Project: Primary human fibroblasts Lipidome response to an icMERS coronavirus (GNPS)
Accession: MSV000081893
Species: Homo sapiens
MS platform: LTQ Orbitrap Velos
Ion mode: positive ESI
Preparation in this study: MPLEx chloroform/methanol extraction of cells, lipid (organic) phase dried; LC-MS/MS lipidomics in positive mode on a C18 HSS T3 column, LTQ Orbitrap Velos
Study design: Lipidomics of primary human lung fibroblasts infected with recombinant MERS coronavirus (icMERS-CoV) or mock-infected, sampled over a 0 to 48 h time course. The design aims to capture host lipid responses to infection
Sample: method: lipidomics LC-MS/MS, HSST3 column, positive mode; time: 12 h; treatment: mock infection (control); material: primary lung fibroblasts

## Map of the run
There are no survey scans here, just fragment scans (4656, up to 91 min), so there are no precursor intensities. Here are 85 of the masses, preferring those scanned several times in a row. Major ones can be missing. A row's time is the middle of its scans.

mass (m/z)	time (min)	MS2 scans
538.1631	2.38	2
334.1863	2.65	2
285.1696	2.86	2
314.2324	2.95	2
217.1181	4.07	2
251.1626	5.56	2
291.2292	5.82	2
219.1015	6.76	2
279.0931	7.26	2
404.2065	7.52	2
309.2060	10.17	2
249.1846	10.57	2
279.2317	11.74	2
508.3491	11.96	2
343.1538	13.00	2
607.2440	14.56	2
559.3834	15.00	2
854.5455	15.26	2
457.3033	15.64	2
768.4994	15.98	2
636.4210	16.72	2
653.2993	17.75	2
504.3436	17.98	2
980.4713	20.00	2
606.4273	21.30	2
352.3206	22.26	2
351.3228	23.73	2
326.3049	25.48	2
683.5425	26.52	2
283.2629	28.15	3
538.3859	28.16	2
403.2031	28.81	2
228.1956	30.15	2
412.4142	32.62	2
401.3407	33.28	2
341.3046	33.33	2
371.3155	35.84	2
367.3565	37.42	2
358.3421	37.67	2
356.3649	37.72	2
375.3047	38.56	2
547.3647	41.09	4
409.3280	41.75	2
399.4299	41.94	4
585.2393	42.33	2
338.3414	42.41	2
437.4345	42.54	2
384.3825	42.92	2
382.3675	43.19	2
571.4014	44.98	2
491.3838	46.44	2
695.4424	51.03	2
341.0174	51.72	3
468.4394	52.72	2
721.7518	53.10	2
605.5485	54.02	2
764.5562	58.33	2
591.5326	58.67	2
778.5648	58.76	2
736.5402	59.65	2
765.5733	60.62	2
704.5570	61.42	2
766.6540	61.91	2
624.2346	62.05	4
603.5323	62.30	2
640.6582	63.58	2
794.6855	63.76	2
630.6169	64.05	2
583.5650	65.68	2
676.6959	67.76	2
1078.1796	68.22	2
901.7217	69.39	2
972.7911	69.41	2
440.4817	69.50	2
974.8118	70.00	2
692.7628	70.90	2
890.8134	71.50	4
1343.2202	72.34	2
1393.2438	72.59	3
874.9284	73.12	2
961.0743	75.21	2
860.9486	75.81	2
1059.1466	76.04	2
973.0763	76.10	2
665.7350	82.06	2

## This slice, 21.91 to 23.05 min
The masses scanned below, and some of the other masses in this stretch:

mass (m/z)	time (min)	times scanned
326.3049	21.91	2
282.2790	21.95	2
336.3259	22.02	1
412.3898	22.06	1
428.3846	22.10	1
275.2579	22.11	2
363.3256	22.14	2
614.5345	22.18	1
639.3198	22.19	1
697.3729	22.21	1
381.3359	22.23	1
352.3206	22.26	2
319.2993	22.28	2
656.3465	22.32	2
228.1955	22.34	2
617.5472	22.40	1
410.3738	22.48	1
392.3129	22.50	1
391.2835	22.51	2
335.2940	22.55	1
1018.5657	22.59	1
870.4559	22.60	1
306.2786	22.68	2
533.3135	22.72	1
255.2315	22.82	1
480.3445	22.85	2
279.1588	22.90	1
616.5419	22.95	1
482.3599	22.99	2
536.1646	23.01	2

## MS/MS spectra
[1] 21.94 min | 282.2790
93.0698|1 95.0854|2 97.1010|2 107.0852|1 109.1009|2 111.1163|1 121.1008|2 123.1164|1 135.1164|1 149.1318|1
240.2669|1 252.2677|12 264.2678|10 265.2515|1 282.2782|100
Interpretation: The ion is C18H36NO+. (p = 1.00)

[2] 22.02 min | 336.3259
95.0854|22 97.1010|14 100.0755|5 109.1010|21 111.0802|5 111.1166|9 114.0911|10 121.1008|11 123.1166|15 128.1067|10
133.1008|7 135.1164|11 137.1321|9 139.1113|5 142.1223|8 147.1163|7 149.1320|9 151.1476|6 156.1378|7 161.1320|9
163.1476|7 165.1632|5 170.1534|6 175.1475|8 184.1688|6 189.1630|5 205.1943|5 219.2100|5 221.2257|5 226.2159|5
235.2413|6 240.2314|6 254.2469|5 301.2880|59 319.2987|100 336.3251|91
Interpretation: Losses from the precursor: NH3 to 319.2987, H2O + NH3 to 301.2880. The ion is C22H42NO+. (p = 0.99)

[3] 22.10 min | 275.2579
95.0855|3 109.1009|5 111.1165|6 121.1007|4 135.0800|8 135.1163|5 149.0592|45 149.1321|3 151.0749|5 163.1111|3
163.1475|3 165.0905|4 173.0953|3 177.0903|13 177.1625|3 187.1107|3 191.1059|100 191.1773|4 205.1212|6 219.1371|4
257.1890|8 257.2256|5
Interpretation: No formula scored well. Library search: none.

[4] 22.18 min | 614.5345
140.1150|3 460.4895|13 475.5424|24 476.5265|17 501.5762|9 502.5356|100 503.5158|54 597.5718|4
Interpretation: Tentative composition C36H72NO6+. A better scan would help confirm this. (p = 0.69)

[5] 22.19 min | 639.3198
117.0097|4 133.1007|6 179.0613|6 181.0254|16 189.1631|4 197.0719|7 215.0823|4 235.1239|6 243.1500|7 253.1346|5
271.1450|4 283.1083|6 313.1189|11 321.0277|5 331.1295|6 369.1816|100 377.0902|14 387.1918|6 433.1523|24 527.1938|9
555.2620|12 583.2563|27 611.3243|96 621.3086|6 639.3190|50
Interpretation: Losses from the precursor: CO to 611.3243, C4H8 to 583.2563. Small ions: 133.1007 C10H13+. No formula scored well. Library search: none.

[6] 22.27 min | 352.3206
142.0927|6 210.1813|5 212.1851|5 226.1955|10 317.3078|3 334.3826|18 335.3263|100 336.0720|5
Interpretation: The ion is C22H42NO2+. A better scan would help confirm this. Some main peaks are unassigned, so the spectrum may be mixed.

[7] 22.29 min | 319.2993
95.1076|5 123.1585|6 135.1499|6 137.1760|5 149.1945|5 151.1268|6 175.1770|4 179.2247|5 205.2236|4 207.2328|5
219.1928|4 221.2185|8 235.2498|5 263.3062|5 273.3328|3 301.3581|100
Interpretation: The ion is C22H39O+. A better scan would help confirm this. Some main peaks are unassigned, so the spectrum may be mixed.

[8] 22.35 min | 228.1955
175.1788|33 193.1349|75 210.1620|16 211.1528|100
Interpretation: The ion is C13H26NO2+. Some main peaks are unassigned, so the spectrum may be mixed.

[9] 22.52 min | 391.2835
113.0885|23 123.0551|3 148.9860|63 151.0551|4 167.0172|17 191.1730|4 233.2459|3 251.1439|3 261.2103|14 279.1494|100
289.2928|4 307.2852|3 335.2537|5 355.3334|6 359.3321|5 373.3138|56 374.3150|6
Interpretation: Tentative composition C24H39O4+. A better scan would help confirm this. Some main peaks are unassigned, so the spectrum may be mixed.

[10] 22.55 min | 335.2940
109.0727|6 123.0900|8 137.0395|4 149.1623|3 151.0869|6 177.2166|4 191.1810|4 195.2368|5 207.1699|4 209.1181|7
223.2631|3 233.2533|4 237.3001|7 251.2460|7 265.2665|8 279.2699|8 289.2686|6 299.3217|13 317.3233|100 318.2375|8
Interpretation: Tentative composition C22H39O2+. A better scan would help confirm this. Some main peaks are unassigned, so the spectrum may be mixed.

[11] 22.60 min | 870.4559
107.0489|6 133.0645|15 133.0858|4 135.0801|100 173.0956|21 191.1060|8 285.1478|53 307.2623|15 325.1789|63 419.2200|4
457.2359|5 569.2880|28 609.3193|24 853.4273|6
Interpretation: Assigned product ions: 325.1789 C21H25O3+, 285.1478 C18H21O3+, 135.0801 C9H11O+. Likely formula C54H60O9 ([M+NH4]+, ion C54H64NO9+). (p = 0.82). Likely class: Benzene and substituted derivatives.
Structure candidates for C54H60O9 [M+NH4]+, most likely first:
- CC1(C)c2ccc(cc2)OCC(O)COc2ccc(cc2)C(C)(C)c2ccc(cc2)OCC(O)COc2ccc(cc2)C(C)(C)c2ccc(cc2)OCC(O)COc2ccc1cc2: 16%
- CC(C)(c1ccc(O)cc1)c1ccc(OCC(O)COc2ccc(C(C)(C)c3ccc(OCC(O)COc4ccc(C(C)(C)c5ccc(OCC6CO6)cc5)cc4)cc3)cc2)cc1 (in silico): 6%
- C=C(C)c1ccccc1OCC(O)COc1ccc(C(C)(C)c2ccc(OCC(O)COc3ccc(C(C)(C)c4ccc(OCC(O)COc5ccccc5)cc4)cc3)cc2)cc1 (in silico): 3%
- not listed: 75%

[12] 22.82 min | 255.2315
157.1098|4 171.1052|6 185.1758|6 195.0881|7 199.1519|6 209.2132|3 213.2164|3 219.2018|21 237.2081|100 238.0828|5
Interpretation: The ion is C16H31O2+. A better scan would help confirm this. Some main peaks are unassigned, so the spectrum may be mixed.

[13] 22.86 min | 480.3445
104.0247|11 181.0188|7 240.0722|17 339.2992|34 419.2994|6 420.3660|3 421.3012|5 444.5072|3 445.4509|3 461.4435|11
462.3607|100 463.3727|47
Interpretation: The ion is C24H51NO6P+. A better scan would help confirm this.

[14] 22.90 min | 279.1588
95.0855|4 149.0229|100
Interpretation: Tentatively Dibutyl phthalate, CCCCOC(=O)c1ccccc1C(=O)OCCCC or a related isomer (C16H22O4, [M+H]+). (p = 0.52) Likely class: Benzene and substituted derivatives.

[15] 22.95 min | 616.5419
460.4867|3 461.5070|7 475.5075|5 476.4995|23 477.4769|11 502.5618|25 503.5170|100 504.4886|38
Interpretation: Likely inorganic or metal-containing ion. A better scan would help confirm this. (p = 0.78)

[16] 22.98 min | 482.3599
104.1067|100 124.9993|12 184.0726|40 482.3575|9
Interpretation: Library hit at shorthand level: LPC O-16:0 | C24H52NO6P | [M+H]+. The isomer PC O-16:0 fits about as well. (ether lysophosphatidylcholine)

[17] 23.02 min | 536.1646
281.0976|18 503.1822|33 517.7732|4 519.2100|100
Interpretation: Likely siloxane background ion. A better scan would help confirm this. (p = 0.93)

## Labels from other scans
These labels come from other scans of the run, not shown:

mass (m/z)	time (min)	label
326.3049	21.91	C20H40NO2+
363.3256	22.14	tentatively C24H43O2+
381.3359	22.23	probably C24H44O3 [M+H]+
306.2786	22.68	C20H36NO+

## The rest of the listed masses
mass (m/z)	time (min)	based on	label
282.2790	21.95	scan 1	C18H36NO+
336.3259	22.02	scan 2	C22H42NO+
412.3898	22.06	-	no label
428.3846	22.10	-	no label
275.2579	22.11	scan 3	no label
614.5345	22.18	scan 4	tentatively C36H72NO6+
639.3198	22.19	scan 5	no label
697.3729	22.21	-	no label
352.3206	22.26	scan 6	probably C22H42NO2+ (the spectrum may be mixed)
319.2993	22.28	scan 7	probably C22H39O+ (the spectrum may be mixed)
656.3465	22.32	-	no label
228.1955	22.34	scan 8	probably C13H26NO2+ (the spectrum may be mixed)
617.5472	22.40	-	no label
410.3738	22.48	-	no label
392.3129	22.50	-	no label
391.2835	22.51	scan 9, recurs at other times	tentatively C24H39O4+ (the spectrum may be mixed) (perhaps background, or a peak's tail)
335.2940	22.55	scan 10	tentatively C22H39O2+ (the spectrum may be mixed)
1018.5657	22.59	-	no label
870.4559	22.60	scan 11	probably C54H60O9 [M+NH4]+
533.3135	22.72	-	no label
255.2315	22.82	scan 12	probably C16H31O2+ (the spectrum may be mixed)
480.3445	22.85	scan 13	probably C24H51NO6P+
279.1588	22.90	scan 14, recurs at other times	tentatively Dibutyl phthalate or an isomer, C16H22O4 [M+H]+, usually a lab contaminant (perhaps background, or a peak's tail)
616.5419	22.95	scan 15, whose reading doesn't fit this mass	no label
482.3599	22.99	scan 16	putatively LPC O-16:0 or an isomer, C24H52NO6P [M+H]+
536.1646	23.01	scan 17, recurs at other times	probably a siloxane background ion (perhaps background, or a peak's tail)